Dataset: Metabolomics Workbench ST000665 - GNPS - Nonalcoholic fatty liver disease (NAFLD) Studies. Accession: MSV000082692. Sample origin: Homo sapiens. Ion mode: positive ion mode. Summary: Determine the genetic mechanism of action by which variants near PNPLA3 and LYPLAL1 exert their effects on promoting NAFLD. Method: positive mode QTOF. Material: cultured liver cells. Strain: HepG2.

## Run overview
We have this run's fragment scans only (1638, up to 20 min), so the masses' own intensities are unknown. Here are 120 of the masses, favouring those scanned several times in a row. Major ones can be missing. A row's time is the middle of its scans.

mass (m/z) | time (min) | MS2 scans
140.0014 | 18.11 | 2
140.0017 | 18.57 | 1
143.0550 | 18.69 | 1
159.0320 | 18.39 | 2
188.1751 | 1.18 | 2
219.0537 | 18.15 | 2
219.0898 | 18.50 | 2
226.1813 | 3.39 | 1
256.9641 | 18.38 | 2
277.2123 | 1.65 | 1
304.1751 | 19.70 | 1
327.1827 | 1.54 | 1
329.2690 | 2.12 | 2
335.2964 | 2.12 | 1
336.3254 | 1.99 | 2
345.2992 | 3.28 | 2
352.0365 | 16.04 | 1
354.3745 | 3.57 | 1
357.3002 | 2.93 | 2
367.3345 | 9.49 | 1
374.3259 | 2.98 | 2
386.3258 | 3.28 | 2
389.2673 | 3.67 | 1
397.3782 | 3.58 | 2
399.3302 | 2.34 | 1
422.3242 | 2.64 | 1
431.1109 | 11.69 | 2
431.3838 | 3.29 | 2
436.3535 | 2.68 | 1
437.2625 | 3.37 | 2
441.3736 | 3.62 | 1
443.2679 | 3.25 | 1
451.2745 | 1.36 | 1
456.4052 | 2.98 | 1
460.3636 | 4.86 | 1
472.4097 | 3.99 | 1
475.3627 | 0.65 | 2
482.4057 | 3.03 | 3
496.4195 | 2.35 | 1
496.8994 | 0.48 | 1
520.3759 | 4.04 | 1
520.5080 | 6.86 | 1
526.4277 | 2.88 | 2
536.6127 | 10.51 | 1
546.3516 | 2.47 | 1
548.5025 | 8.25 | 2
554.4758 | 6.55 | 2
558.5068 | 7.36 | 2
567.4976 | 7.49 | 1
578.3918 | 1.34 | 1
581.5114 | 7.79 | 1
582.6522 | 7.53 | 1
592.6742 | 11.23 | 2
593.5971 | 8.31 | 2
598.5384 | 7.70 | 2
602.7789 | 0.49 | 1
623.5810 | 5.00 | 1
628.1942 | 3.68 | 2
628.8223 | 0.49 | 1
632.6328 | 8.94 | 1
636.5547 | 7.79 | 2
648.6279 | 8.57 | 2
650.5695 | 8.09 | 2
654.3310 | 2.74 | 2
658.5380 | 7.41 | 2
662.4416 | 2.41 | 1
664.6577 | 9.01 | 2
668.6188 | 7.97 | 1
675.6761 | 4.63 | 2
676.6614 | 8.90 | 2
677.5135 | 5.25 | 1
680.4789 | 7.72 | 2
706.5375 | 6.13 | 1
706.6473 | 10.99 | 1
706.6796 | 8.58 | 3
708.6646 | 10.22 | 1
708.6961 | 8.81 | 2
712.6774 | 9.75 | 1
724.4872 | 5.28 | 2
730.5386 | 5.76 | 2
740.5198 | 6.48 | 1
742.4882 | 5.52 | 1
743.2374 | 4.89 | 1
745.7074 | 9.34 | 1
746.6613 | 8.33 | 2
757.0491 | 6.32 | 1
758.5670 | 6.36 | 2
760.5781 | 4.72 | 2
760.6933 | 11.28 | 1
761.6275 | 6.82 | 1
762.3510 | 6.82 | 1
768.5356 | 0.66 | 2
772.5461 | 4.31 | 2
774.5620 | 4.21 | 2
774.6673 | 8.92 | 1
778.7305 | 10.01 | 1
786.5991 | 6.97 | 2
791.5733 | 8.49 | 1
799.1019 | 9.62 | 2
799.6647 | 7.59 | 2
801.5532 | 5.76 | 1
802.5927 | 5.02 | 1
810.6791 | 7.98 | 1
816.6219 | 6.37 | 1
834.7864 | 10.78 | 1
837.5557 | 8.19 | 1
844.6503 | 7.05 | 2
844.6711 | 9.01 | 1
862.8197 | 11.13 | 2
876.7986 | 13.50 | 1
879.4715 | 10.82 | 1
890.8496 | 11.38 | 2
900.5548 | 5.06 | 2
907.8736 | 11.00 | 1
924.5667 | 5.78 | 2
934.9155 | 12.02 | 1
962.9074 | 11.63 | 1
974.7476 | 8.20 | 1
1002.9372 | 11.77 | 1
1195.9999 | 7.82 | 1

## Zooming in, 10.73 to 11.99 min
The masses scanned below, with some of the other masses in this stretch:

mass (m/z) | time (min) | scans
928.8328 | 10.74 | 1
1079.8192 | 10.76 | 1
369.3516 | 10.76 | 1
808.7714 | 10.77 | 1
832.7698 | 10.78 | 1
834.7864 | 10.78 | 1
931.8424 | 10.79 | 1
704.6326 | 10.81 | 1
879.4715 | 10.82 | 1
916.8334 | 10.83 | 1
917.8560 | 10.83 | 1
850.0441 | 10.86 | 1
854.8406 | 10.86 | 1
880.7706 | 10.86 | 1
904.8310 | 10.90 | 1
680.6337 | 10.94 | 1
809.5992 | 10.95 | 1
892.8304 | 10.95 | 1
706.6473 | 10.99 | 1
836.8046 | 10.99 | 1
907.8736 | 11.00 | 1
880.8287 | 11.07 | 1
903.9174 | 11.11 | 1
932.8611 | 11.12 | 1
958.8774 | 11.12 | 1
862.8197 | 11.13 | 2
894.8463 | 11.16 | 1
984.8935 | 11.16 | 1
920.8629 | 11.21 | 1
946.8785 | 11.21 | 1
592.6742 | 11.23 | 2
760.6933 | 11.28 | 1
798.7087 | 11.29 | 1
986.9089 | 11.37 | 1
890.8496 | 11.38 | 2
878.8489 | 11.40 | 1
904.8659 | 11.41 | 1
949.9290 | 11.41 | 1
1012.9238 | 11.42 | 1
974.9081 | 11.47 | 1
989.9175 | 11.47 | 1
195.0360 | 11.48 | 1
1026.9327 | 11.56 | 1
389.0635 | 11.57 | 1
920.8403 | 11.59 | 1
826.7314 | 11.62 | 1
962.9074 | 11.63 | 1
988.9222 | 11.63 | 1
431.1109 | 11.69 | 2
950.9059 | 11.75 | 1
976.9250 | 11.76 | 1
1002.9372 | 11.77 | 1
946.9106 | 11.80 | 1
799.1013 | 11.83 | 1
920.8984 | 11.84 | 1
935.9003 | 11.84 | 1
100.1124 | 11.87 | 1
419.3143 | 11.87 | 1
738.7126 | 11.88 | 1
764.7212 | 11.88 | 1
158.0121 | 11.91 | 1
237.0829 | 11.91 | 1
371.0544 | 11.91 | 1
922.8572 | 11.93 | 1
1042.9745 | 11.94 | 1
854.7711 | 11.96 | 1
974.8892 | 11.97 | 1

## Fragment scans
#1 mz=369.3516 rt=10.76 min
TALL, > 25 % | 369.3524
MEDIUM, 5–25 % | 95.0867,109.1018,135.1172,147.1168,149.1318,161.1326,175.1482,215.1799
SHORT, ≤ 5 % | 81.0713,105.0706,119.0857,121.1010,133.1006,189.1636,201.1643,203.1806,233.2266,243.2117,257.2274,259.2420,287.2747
Composition C27H45+; not identified further.
Peak assignments: m/z 95.0867 C7H11+; m/z 105.0706 C8H9+; m/z 109.1018 C8H13+; m/z 119.0857 C9H11+; m/z 121.1010 C9H13+; m/z 133.1006 C10H13+; m/z 135.1172 C10H15+; m/z 147.1168 C11H15+; m/z 149.1318 C11H17+; m/z 161.1326 C12H17+; m/z 175.1482 C13H19+ loss of C14H26; m/z 189.1636 C14H21+ loss of C13H24; m/z 201.1643 C15H21+ loss of C12H24; m/z 203.1806 C15H23+ loss of C12H22; m/z 215.1799 C16H23+ loss of C11H22; m/z 233.2266 C17H29+ loss of C10H16; m/z 243.2117 C18H27+ loss of C9H18; m/z 257.2274 C19H29+ loss of C8H16; m/z 259.2420 C19H31+ loss of C8H14; m/z 287.2747 C21H35+ loss of C6H10; m/z 369.3524 precursor

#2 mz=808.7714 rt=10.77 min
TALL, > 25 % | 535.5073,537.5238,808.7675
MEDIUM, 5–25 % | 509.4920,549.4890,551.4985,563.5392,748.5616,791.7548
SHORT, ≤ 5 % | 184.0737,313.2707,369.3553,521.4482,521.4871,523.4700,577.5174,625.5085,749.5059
Ion C51H102NO5+, likely [M+NH4]+ of C51H98O5; structure open. Class: Glycerolipids.
Peak assignments: m/z 509.4920 C33H65O3+; m/z 535.5073 C35H67O3+; m/z 537.5238 C35H69O3+; m/z 563.5392 C37H71O3+; m/z 791.7548 C51H99O5+ loss of NH3; m/z 808.7675 precursor

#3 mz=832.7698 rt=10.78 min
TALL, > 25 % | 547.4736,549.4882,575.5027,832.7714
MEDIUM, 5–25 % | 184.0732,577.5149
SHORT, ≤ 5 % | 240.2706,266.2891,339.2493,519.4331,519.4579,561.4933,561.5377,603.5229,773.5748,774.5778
Ion C53H102NO5+, likely [M+NH4]+ of C53H98O5; structure open.
Peak assignments: m/z 547.4736 C35H63O4+; m/z 549.4882 C35H65O4+; m/z 575.5027 C37H67O4+; m/z 832.7714 precursor

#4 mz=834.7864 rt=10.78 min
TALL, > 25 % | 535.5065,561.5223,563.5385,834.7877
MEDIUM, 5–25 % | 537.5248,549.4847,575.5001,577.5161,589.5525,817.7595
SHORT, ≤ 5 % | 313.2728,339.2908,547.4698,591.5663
Ion C53H104NO5+, likely [M+NH4]+ of C53H100O5; structure open.
Peak assignments: m/z 535.5065 C35H67O3+; m/z 537.5248 C35H69O3+; m/z 549.4847 C35H65O4+; m/z 561.5223 C37H69O3+; m/z 563.5385 C37H71O3+; m/z 577.5161 C37H69O4+; m/z 589.5525 C39H73O3+; m/z 817.7595 C53H101O5+ loss of NH3; m/z 834.7877 precursor

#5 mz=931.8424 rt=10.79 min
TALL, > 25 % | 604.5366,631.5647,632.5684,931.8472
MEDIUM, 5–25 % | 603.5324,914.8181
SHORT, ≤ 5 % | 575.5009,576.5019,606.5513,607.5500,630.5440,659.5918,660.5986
Composition C58H111N2O6+; not identified further. This ion alone may not settle the call.
Peak assignments: m/z 914.8181 C58H108NO6+ loss of NH3; m/z 931.8472 precursor

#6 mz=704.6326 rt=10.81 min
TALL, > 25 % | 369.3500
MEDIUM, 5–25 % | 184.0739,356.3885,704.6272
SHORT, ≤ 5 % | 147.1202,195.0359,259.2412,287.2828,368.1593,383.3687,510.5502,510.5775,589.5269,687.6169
Level 3: CE 21:4 | C48H78O2 | [M+NH4]+. Double-bond position and branching are not determined.
Peak assignments: m/z 356.3885 C23H50NO+; m/z 369.3500 C27H45+; m/z 704.6272 precursor

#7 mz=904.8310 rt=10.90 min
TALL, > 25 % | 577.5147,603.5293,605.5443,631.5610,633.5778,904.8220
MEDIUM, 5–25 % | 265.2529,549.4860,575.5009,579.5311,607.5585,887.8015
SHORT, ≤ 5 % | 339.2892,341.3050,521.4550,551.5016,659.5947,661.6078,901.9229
Level 3: TG 54:2 | C57H106O6 | [M+NH4]+.
Peak assignments: m/z 265.2529 C18H33O+; m/z 549.4860 C35H65O4+; m/z 575.5009 C37H67O4+; m/z 579.5311 C37H71O4+; m/z 633.5778 C41H77O4+; m/z 887.8015 C57H107O6+ loss of NH3

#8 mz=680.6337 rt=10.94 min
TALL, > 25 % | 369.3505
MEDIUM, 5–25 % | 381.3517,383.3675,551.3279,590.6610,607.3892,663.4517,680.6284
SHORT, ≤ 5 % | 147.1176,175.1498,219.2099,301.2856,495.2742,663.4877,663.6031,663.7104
CE 19:2, C46H78O2, [M+NH4]+; cholesteryl ester by its class-specific fragments. Double-bond position and branching are not determined.
Peak assignments: m/z 369.3505 C27H45+; m/z 381.3517 C28H45+; m/z 383.3675 C28H47+; m/z 680.6284 precursor

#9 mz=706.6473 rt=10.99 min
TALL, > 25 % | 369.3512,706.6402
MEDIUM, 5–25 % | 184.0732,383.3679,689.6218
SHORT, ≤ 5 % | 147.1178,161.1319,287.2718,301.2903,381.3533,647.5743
Lipid: CE 21:3 (C48H80O2, [M+NH4]+).
Peak assignments: m/z 369.3512 C27H45+; m/z 383.3679 C28H47+; m/z 689.6218 C48H81O2+ loss of NH3

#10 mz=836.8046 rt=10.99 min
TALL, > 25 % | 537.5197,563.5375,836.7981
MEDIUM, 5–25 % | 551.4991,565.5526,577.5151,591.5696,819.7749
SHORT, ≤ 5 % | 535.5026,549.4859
Best ion formula, uncertain: C53H106NO5+.
Peak assignments: m/z 563.5375 C37H71O3+; m/z 565.5526 C37H73O3+; m/z 591.5696 C39H75O3+; m/z 819.7749 C53H103O5+ loss of NH3; m/z 836.7981 precursor

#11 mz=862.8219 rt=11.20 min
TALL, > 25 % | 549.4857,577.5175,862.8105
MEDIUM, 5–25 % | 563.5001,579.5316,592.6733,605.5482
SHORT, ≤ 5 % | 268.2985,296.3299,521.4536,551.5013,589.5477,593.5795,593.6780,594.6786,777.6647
Composition C55H108NO5+; not identified further.
Peak assignments: m/z 296.3299 C20H42N+; m/z 521.4536 C33H61O4+; m/z 549.4857 C35H65O4+; m/z 563.5001 C36H67O4+; m/z 577.5175 C37H69O4+; m/z 579.5316 C37H71O4+; m/z 592.6733 C41H86N+; m/z 605.5482 C39H73O4+

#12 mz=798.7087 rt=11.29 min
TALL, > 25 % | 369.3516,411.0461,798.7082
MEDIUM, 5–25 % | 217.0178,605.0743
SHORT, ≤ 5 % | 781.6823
Probably CE 28:6, C55H88O2, as [M+NH4]+.
Peak assignments: m/z 369.3516 C27H45+; m/z 798.7082 precursor

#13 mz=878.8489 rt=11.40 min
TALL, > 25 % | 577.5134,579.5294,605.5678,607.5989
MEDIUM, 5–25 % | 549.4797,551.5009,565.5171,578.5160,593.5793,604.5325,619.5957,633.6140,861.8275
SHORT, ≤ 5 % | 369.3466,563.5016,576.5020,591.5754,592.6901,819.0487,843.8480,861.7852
Best ion formula, uncertain: C56H112NO5+.

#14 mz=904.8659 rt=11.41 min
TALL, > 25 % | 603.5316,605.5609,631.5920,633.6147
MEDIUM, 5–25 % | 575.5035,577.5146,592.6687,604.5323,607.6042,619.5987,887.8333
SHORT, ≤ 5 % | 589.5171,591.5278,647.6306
Best ion formula, uncertain: C58H114NO5+.

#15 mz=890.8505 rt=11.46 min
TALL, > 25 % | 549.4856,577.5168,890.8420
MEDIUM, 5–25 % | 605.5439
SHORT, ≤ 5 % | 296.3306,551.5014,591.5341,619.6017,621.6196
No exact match. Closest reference: TG O-50:2 ([M+NH4]+ 834.7909), shifted by +56.0626 (+C4H8). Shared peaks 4, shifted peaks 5. That gives C57H108O5 ([M+NH4]+). The link is tentative.
Peak assignments: m/z 296.3306 C20H42N+; m/z 549.4856 C35H65O4+; m/z 551.5014 C35H67O4+; m/z 591.5341 C38H71O4+

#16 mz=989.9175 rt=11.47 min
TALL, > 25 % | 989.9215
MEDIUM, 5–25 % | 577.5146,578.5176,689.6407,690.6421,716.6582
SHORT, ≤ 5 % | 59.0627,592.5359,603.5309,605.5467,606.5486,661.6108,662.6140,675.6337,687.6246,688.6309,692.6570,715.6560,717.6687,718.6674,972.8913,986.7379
Best ion formula, uncertain: C62H121N2O6+. This ion alone may not settle the call.
Peak assignments: m/z 577.5146 C32H69N2O6+; m/z 578.5176 C36H68NO4+; m/z 606.5486 C38H72NO4+; m/z 675.6337 C44H83O4+; m/z 690.6421 C44H84NO4+; m/z 692.6570 C44H86NO4+; m/z 716.6582 C46H86NO4+; m/z 718.6674 C46H88NO4+; m/z 972.8913 C62H118NO6+ loss of NH3; m/z 989.9215 precursor

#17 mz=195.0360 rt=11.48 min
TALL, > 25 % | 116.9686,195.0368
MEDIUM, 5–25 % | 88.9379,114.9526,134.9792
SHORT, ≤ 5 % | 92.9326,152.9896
Reads as inorganic or metal-containing ion.

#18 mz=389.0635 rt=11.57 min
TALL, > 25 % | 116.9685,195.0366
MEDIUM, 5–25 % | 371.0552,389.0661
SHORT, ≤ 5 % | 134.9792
The ion at 195.0366 would be the monomer if this is a proton-bound dimer. Neutral losses: H2O to 371.0552.

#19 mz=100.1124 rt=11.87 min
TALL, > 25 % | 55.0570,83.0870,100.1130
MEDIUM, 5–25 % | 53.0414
Composition C6H14N+; not identified further.

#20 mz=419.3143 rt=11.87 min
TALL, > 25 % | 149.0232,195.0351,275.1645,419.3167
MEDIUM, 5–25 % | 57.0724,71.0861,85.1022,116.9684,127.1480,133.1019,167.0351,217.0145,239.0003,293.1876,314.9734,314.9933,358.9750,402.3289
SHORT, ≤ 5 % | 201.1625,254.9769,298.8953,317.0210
Ion C26H43O4+, likely [M+H]+ of C26H42O4; structure open.
Peak assignments: m/z 71.0861 C5H11+; m/z 85.1022 C6H13+; m/z 127.1480 C9H19+; m/z 133.1019 C10H13+; m/z 149.0232 C8H5O3+; m/z 167.0351 C8H7O4+; m/z 275.1645 C17H23O3+ loss of C9H20O; m/z 419.3167 precursor
Candidates for C26H42O4 [M+H]+, with the chance of each: Diisononyl phthalate, CC(C)CCCCCCOC(=O)c1ccccc1C(=O)OCCCCCCC(C)C (21%); 2-(15-methylheptadecoxycarbonyl)benzoic acid, CCC(C)CCCCCCCCCCCCCCOC(=O)c1ccccc1C(=O)O (10%); bis(4,5-dimethylheptyl) benzene-1,2-dicarboxylate, CCC(C)C(C)CCCOC(=O)c1ccccc1C(=O)OCCCC(C)C(C)CC (7%); bis(4,6-dimethylheptyl) benzene-1,2-dicarboxylate, CC(C)CC(C)CCCOC(=O)c1ccccc1C(=O)OCCCC(C)CC(C)C (7%); bis(4,5,5-trimethylhexyl) benzene-1,2-dicarboxylate, CC(CCCOC(=O)c1ccccc1C(=O)OCCCC(C)C(C)(C)C)C(C)(C)C (5%); none of these (50%)

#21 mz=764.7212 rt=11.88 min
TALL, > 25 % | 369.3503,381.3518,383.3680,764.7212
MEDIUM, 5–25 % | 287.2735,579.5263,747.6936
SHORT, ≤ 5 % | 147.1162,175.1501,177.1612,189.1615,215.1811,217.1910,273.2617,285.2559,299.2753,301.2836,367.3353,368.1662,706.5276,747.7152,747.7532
[M+NH4]+ of C52H90O2; probably SE 28:1/24:2, CCCCCC=CCC=CCCCCCCCCCCCCCC(=O)OC1CCC2(C)C(=CCC3C2CCC2(C)C(C(C)CCC(C)C(C)C)CCC32)C1 or a near isomer.
Peak assignments: m/z 215.1811 C16H23+; m/z 287.2735 C21H35+; m/z 367.3353 C27H43+; m/z 369.3503 C27H45+; m/z 381.3518 C28H45+; m/z 383.3680 C28H47+; m/z 764.7212 precursor
Candidates for C52H90O2 [M+NH4]+, with the chance of each: SE 28:1/24:2, CCCCCC=CCC=CCCCCCCCCCCCCCC(=O)OC1CCC2(C)C(=CCC3C2CCC2(C)C(C(C)CCC(C)C(C)C)CCC32)C1 (35%); none of these (65%)

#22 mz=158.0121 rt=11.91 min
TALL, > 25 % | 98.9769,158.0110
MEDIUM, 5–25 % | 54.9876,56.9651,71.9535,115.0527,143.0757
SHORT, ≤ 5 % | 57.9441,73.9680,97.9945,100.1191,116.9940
Reads as inorganic or metal-containing ion.

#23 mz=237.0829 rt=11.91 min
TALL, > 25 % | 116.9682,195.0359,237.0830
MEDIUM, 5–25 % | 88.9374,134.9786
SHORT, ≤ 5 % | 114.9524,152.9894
Reads as inorganic or metal-containing ion.

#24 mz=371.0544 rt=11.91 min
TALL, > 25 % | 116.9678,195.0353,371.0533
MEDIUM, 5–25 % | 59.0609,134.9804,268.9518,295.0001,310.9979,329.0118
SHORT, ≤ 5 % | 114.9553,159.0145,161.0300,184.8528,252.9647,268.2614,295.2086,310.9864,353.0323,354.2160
Reads as metal adduct ion.

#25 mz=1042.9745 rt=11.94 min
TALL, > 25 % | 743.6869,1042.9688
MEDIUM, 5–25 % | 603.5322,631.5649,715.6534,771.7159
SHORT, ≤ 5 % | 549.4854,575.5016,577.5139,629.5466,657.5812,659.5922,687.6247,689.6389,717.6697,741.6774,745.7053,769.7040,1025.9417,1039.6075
Best ion formula, uncertain: C67H128NO6+.
Peak assignments: m/z 575.5016 C37H67O4+; m/z 603.5322 C39H71O4+; m/z 629.5466 C41H73O4+; m/z 631.5649 C41H75O4+; m/z 687.6247 C45H83O4+; m/z 743.6869 C49H91O4+; m/z 769.7040 C51H93O4+; m/z 771.7159 C50H93NO4+•; m/z 1025.9417 C67H125O6+ loss of NH3; m/z 1042.9688 precursor

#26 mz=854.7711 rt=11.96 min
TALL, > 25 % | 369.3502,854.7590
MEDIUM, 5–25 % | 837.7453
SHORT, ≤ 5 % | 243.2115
Tentatively the lipid CE 32:6 (C59H96O2, [M+NH4]+).
Peak assignments: m/z 369.3502 C27H45+; m/z 837.7453 C59H97O2+ loss of NH3

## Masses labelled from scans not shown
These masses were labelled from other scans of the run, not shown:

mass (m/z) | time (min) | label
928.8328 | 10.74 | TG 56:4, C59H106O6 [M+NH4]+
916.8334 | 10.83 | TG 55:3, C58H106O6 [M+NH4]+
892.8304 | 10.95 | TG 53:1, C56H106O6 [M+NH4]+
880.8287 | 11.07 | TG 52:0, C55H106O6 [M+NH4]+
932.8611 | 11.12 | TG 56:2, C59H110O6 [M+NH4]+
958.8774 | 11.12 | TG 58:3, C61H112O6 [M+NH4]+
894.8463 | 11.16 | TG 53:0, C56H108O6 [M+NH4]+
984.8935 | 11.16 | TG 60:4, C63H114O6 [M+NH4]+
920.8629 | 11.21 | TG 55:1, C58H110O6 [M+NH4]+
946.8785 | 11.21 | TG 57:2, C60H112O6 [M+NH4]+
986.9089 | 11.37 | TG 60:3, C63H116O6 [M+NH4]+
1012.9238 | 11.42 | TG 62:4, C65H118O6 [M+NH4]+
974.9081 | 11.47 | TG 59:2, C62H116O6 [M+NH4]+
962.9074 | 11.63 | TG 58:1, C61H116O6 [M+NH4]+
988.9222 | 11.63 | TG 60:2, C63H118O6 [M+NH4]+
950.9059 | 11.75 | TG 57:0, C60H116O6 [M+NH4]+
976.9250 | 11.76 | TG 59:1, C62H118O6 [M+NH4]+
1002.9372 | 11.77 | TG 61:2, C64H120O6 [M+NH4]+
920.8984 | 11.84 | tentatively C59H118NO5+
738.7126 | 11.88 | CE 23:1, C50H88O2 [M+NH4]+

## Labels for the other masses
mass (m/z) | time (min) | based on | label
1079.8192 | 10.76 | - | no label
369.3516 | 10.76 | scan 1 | C27H45+
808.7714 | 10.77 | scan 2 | probably C51H98O5 [M+NH4]+
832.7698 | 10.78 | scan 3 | probably C53H98O5 [M+NH4]+
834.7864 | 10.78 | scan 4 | probably C53H100O5 [M+NH4]+
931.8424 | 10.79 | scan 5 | probably C58H111N2O6+
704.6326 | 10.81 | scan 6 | CE 21:4, C48H78O2 [M+NH4]+
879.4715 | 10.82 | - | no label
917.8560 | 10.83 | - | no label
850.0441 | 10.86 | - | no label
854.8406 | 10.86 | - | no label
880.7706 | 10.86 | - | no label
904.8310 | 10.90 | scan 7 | TG 54:2, C57H106O6 [M+NH4]+
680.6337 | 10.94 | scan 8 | CE 19:2, C46H78O2 [M+NH4]+
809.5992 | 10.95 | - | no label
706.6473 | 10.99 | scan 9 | CE 21:3, C48H80O2 [M+NH4]+
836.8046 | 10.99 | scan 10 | tentatively C53H106NO5+
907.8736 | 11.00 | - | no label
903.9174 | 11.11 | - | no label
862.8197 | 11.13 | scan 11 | C55H108NO5+
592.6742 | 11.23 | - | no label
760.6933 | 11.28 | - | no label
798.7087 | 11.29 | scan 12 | likely CE 28:6, C55H88O2 [M+NH4]+
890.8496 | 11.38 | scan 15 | probably C57H108O5 [M+NH4]+
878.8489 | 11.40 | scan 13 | tentatively C56H112NO5+
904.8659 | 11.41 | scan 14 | tentatively C58H114NO5+
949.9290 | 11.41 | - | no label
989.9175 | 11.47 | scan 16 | tentatively C62H121N2O6+
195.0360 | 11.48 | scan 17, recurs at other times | probably an inorganic or metal-containing ion (perhaps background, or a peak's tail)
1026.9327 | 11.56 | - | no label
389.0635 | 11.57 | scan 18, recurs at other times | no label (perhaps background, or a peak's tail)
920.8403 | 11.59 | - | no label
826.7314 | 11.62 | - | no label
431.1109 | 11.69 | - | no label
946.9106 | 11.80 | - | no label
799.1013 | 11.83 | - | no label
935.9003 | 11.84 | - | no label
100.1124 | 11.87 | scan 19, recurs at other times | probably C6H14N+ (perhaps background, or a peak's tail)
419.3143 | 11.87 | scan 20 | probably C26H42O4 [M+H]+
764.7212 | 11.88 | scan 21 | likely SE 28:1/24:2 or an isomer, C52H90O2 [M+NH4]+
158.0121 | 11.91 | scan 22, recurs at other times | probably an inorganic or metal-containing ion (perhaps background, or a peak's tail)
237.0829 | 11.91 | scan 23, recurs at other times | probably an inorganic or metal-containing ion (perhaps background, or a peak's tail)
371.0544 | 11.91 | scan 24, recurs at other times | probably a metal adduct ion (perhaps background, or a peak's tail)
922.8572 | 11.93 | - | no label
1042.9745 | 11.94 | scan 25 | tentatively C67H128NO6+
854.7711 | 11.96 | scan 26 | tentatively CE 32:6, C59H96O2 [M+NH4]+
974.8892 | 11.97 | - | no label